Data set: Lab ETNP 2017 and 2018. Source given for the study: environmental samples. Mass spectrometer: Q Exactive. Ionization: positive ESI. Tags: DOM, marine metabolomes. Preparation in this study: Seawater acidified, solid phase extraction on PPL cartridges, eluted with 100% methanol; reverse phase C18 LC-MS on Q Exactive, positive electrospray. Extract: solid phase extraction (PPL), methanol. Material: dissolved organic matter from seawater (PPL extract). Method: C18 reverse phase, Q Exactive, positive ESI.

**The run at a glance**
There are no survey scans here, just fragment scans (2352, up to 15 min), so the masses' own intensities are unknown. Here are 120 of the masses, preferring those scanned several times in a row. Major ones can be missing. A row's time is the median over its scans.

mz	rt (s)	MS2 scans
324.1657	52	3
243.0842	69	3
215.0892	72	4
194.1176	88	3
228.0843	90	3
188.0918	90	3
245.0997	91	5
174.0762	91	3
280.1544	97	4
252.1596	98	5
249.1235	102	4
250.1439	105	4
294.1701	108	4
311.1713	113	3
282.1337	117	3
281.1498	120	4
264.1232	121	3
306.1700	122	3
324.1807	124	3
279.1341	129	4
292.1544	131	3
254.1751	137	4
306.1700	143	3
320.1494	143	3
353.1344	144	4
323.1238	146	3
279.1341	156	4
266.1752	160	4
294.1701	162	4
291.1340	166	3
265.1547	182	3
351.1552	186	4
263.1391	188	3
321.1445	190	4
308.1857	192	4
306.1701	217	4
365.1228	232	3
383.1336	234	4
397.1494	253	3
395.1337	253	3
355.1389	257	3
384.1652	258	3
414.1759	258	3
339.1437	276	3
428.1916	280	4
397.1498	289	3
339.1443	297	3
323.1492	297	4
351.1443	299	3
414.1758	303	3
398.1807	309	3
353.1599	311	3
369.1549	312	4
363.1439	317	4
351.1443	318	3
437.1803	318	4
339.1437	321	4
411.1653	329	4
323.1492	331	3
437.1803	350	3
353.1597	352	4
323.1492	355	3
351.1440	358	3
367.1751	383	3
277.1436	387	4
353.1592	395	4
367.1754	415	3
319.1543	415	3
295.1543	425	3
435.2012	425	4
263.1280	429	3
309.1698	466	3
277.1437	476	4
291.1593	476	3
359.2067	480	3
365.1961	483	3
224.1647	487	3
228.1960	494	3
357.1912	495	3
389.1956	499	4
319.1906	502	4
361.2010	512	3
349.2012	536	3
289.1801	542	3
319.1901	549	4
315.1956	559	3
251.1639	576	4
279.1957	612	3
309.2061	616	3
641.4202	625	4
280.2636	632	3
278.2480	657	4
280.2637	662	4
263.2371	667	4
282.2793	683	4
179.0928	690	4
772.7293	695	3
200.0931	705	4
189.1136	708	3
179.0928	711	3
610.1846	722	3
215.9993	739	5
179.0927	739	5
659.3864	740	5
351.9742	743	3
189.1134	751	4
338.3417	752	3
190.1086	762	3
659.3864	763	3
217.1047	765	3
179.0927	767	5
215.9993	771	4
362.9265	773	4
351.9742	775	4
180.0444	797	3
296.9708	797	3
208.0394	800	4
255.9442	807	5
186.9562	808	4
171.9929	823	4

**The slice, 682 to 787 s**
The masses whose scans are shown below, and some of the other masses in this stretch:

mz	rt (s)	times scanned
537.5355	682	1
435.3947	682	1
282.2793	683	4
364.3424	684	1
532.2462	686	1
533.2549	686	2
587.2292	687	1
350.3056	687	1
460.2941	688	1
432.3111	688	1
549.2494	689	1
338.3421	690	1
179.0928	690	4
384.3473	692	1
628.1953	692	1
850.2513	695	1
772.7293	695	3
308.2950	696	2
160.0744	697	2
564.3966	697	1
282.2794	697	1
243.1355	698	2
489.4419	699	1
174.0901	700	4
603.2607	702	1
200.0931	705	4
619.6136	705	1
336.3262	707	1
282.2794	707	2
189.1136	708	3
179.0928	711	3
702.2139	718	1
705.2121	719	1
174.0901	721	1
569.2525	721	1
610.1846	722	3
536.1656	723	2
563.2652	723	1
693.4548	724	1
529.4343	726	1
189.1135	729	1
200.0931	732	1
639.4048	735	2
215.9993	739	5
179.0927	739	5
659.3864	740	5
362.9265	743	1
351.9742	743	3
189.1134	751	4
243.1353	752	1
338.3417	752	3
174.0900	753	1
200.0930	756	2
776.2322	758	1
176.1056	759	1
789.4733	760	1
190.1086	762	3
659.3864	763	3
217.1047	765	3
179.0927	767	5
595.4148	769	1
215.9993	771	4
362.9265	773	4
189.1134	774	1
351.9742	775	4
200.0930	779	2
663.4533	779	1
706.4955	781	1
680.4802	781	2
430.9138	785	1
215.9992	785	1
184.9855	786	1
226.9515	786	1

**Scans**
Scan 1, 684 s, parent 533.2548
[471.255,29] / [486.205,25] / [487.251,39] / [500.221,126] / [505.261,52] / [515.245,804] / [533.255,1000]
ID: Mass differences fit H2O to 515.245. C33H33N4O3+; most likely C33H32N4O3 as [M+H]+. No structure assigned.

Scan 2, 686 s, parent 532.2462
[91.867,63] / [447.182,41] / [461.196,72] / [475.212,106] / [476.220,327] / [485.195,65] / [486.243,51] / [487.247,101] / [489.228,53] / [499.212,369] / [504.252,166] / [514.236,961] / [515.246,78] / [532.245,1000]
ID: Mass differences fit H2O to 514.236, CO to 504.252. Formula candidates: C33H35NNaO4+ 0.29.

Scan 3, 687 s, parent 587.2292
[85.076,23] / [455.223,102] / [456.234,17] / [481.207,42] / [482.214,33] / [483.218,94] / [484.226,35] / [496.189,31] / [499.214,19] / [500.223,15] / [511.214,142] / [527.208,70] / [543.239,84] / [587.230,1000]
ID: Mass differences fit CO2 to 543.239, C2H4O2 to 527.208. C35H31N4O5+; most likely C35H30N4O5 as [M+H]+. No structure assigned. Likely class: Tetrapyrroles and derivatives.
Ranked candidates for C35H30N4O5 [M+H]+:
- C=CC1=C(C)c2cc3[nH]c(c(C=CC(=O)O)c3C)c3c4nc(cc5[nH]c(cc1n2)c(C)c5C=C)C(C)=C4C(=O)C3C(=O)OC: 44%
- none of these: 56%

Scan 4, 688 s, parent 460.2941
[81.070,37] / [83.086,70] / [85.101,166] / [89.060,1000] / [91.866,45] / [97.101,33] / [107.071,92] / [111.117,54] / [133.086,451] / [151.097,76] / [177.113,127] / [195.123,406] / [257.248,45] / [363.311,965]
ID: [M+NH4]+ of C20H42O8S; probably CCCCCCCCCCCCOCCOCCOCCOCCOS(=O)(=O)O or a near isomer. Likely class: Organic sulfuric acids and derivatives.

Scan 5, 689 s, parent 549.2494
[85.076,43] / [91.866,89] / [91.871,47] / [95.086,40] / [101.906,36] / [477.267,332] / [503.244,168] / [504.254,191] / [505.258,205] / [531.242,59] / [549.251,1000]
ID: Mass differences fit CH2O2 to 503.244. C33H33N4O4+; most likely C33H32N4O4 as [M+H]+. No structure assigned.

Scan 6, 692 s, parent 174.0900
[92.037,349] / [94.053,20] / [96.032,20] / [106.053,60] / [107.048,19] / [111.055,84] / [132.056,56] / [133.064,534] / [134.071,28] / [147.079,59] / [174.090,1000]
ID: Mass differences fit HCN to 147.079. Small ions: 134.071 C7H8N3+, 132.056 C7H6N3+.

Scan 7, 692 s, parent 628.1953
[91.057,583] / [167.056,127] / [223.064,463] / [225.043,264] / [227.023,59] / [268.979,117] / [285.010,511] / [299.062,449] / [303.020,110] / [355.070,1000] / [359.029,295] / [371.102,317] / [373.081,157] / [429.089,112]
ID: Reads as siloxane background ion.

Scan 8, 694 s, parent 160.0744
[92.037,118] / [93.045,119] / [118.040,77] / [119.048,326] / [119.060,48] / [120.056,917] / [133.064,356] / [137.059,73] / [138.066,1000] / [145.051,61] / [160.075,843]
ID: Mass differences fit HCN to 133.064. Small ions: 145.051 C7H5N4+, 120.056 C6H6N3+, 118.040 C6H4N3+, 93.045 C5H5N2+.

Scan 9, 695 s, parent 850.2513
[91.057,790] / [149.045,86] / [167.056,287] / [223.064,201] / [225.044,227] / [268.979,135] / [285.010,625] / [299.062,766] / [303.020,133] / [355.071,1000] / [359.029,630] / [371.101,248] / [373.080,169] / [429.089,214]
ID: Reads as siloxane background ion.

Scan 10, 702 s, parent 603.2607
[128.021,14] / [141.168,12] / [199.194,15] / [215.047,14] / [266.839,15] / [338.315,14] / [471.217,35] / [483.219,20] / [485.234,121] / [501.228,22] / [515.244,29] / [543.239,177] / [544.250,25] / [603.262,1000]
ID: Mass differences fit C2H4O2 to 543.239. Best ion formula, uncertain: C36H35N4O5+.

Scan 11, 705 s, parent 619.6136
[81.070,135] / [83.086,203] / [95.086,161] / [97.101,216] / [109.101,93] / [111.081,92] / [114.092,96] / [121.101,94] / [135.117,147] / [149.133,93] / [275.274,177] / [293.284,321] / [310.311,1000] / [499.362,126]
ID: Best ion formula, uncertain: C40H79N2O2+. Likely class: Fatty Acyls.

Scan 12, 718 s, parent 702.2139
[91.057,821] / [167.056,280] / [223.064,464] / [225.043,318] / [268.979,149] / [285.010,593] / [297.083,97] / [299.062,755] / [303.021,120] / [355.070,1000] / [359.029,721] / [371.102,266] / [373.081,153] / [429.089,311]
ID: Reads as siloxane background ion.

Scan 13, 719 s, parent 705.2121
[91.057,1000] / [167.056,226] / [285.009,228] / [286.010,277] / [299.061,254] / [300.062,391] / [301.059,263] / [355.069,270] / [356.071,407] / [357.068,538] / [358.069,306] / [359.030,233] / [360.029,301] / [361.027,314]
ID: No annotation.

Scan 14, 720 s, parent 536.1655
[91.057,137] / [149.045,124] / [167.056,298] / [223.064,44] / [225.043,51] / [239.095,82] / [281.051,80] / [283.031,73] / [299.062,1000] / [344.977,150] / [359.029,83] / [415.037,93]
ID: Reads as siloxane background ion.

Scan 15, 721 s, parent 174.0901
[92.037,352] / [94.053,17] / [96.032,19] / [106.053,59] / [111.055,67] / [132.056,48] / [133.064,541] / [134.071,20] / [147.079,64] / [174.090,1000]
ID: Mass differences fit HCN to 147.079. Small ions: 132.056 C7H6N3+.

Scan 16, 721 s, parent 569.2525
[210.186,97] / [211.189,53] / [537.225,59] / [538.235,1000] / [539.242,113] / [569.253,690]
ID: Mass differences fit CH2O to 539.242.

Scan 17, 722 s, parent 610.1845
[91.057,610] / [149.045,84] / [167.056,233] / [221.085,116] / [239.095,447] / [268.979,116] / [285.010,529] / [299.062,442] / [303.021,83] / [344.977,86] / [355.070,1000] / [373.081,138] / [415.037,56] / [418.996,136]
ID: Reads as siloxane background ion.

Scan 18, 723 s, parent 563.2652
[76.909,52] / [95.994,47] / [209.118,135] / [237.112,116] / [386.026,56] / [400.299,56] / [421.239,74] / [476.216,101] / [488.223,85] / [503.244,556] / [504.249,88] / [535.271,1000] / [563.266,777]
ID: Mass differences fit CO to 535.271, C2H4O2 to 503.244. Best ion formula, uncertain: C34H35N4O4+. Likely class: Tetrapyrroles and derivatives.
Ranked candidates for C34H34N4O4 [M+H]+:
- C=CC1=C(C)c2cc3[nH]c(cc4nc(cc5[nH]c(cc1n2)c(C)c5CCC(=O)O)C(CCOC=O)=C4C)c(C)c3C=C: 20%
- none of these: 80%

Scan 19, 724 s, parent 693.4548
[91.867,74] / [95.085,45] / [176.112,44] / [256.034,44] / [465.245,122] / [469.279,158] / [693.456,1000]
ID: Best ion formula, uncertain: C34H70KO11+. Another ion of the same compound would help confirm this.

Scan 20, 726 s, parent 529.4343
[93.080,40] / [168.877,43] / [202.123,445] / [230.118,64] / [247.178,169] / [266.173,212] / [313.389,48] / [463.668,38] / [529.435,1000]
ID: C31H58N2NaO3+; most likely C31H58N2O3 as [M+Na]+. No structure assigned. Another ion of the same compound would help confirm this.

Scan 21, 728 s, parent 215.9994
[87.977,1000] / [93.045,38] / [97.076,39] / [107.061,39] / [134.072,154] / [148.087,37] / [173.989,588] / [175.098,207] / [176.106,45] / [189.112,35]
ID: Mass differences fit C2H2O to 173.989.

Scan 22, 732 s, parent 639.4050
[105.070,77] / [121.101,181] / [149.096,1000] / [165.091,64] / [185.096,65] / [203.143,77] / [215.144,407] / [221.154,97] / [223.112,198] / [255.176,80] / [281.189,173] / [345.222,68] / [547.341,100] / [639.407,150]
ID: Best ion formula, uncertain: C42H55O5+.

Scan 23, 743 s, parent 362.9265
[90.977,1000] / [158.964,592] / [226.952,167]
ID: Reads as salt cluster ion.

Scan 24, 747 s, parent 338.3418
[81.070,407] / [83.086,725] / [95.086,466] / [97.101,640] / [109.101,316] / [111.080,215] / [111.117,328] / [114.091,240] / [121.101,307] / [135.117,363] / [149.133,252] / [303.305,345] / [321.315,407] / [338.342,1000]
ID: Mass differences fit NH3 to 321.315, H2O + NH3 to 303.305. C22H44NO+; most likely C22H43NO as [M+H]+. No structure assigned. Likely class: Fatty Acyls.

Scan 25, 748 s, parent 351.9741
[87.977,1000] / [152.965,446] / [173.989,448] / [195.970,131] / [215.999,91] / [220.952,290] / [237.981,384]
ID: Reads as inorganic or metal-containing ion.

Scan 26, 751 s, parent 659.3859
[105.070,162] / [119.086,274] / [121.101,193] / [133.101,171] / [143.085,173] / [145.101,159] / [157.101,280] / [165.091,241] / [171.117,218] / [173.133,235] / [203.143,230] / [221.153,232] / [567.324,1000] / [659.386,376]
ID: Small ions: 173.133 C13H17+, 171.117 C13H15+, 165.091 C10H13O2+, 157.101 C12H13+, 119.086 C9H11+. Formula candidates: C31H55N4O11+ 0.09.

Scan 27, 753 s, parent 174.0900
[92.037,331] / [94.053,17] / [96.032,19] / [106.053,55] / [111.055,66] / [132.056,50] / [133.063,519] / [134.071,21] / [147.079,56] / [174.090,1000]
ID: Mass differences fit HCN to 147.079. Small ions: 132.056 C7H6N3+.

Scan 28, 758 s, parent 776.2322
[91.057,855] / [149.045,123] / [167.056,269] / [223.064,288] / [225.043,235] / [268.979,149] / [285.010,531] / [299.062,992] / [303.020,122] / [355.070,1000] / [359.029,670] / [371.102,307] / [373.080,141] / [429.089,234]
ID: Reads as siloxane background ion.

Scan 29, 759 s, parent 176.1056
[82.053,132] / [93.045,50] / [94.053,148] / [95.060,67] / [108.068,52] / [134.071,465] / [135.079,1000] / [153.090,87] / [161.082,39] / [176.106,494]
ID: Small ions: 134.071 C7H8N3+.

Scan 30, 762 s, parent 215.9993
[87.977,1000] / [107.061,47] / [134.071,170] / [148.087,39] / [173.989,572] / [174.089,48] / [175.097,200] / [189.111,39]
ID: Mass differences fit C2H2O to 173.989.

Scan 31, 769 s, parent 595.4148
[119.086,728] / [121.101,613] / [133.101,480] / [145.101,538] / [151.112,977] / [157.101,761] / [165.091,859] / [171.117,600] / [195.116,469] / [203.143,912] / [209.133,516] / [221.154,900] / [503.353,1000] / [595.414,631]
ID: Small ions: 165.091 C10H13O2+, 157.101 C12H13+, 151.112 C10H15O+, 121.101 C9H13+, 119.086 C9H11+. Formula candidates: C41H55O3+ 0.77. If right, neutral C41H54O3, [M+H]+. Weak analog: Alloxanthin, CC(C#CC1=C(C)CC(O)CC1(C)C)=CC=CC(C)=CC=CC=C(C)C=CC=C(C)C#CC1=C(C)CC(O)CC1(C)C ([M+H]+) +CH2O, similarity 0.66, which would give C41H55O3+.

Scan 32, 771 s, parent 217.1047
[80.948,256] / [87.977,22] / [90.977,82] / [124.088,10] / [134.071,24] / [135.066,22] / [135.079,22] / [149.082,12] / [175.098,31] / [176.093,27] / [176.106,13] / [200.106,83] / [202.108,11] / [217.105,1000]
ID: Small ions: 135.066 C6H7N4+, 134.071 C7H8N3+.

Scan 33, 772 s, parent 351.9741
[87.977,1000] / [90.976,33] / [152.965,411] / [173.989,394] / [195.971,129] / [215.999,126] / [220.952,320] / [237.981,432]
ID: Reads as inorganic or metal-containing ion.

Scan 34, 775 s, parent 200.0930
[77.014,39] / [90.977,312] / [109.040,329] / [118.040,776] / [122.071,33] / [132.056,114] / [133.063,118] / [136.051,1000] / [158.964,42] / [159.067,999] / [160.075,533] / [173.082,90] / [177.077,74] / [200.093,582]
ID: Ion formula C10H10N5+; adduct and structure open.

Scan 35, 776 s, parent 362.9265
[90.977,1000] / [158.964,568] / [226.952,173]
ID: Reads as salt cluster ion.

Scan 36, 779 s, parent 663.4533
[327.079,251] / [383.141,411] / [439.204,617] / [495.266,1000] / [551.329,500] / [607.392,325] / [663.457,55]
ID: Level 2: Tris(2,4-di-tert-butylphenyl)phosphate | C42H63O4P | [M+H]+ | CC(C)(C)c1ccc(OP(=O)(Oc2ccc(C(C)(C)C)cc2C(C)(C)C)Oc2ccc(C(C)(C)C)cc2C(C)(C)C)c(C(C)(C)C)c1

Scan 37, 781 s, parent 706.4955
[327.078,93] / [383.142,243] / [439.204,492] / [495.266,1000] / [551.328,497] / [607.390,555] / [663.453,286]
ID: Formula candidates: C44H69NO4P+ 0.12.

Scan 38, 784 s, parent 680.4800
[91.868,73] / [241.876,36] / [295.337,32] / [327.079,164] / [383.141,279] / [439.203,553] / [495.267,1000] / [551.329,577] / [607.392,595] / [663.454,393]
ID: Comes out with scan 36, and together they fit one molecule, C42H63O4P, as [M+H]+ there and [M+NH4]+ here. Mass differences fit NH3 to 663.454. Likely Tris(2,4-di-tert-butylphenyl)phosphate, CC(C)(C)c1ccc(OP(=O)(Oc2ccc(C(C)(C)C)cc2C(C)(C)C)Oc2ccc(C(C)(C)C)cc2C(C)(C)C)c(C(C)(C)C)c1 (C42H63O4P, [M+NH4]+). Likely class: Organic phosphoric acids and derivatives.
Ranked candidates for C42H63O4P [M+NH4]+:
- Tris(2,4-di-tert-butylphenyl)phosphate, CC(C)(C)c1ccc(OP(=O)(Oc2ccc(C(C)(C)C)cc2C(C)(C)C)Oc2ccc(C(C)(C)C)cc2C(C)(C)C)c(C(C)(C)C)c1: 84%
- none of these: 16%

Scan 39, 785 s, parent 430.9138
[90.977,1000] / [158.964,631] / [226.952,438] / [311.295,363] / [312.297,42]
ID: Reads as salt cluster ion.

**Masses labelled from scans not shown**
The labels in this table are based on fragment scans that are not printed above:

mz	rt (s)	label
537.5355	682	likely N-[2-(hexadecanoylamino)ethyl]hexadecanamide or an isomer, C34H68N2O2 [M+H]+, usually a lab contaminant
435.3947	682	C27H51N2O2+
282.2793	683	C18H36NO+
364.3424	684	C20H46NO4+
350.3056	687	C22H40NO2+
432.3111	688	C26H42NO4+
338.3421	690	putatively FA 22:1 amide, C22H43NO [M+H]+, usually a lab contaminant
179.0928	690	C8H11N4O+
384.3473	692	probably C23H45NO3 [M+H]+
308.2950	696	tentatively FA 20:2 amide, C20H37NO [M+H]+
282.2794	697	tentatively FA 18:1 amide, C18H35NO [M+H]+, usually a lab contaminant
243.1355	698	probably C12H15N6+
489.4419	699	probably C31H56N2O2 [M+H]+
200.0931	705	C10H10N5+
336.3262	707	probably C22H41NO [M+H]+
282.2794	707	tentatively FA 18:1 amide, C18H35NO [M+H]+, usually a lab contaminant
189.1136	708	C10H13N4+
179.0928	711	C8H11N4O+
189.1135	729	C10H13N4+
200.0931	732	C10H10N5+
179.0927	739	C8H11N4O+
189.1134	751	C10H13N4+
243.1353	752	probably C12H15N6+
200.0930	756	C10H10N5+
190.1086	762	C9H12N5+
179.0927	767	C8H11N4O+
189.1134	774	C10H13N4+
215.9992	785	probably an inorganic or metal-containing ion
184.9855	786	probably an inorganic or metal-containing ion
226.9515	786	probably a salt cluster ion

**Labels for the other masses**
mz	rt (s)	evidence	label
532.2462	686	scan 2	not assigned
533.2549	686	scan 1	probably C33H32N4O3 [M+H]+
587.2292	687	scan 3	probably C35H30N4O5 [M+H]+
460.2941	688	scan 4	likely CCCCCCCCCCCCOCCOCCOCCOCCOS(=O)(=O)O or an isomer, C20H42O8S [M+NH4]+, usually a lab contaminant
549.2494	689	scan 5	probably C33H32N4O4 [M+H]+
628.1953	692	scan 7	probably a siloxane background ion
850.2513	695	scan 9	probably a siloxane background ion
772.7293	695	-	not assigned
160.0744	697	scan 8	not assigned
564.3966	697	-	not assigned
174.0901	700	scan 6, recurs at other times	not assigned (perhaps background, or a peak's tail)
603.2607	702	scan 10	tentatively C36H35N4O5+
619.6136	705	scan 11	tentatively C40H79N2O2+
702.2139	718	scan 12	probably a siloxane background ion
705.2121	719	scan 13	not assigned
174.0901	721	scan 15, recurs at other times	not assigned (perhaps background, or a peak's tail)
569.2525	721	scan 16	not assigned
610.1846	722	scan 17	probably a siloxane background ion
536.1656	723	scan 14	probably a siloxane background ion
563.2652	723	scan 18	tentatively C34H35N4O4+
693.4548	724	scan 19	tentatively C34H70KO11+
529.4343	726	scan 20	probably C31H58N2O3 [M+Na]+
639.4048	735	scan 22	tentatively C42H55O5+
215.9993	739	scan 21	not assigned
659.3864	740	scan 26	not assigned
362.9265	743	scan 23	probably a salt cluster ion
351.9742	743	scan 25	probably an inorganic or metal-containing ion
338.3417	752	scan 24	probably C22H43NO [M+H]+
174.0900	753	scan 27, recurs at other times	not assigned (perhaps background, or a peak's tail)
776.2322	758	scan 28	probably a siloxane background ion
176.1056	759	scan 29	not assigned
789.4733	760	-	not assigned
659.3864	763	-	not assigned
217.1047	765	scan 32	not assigned
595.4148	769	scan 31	not assigned
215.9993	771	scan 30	not assigned
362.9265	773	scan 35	probably a salt cluster ion
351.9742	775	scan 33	probably an inorganic or metal-containing ion
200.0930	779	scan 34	C10H10N5+
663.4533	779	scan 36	putatively Tris(2,4-di-tert-butylphenyl)phosphate, C42H63O4P [M+H]+, usually a lab contaminant
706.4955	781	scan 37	not assigned
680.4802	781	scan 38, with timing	probably [M+NH4]+ of the molecule that gives 663.4533 (putatively Tris(2,4-di-tert-butylphenyl)phosphate), usually a lab contaminant
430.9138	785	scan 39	probably a salt cluster ion

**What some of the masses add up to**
- At 779 s, 2 masses probably come from one molecule, putatively Tris(2,4-di-tert-butylphenyl)phosphate (C42H63O4P), usually a lab contaminant: 663.4533 [M+H]+ and 680.4802 [M+NH4]+.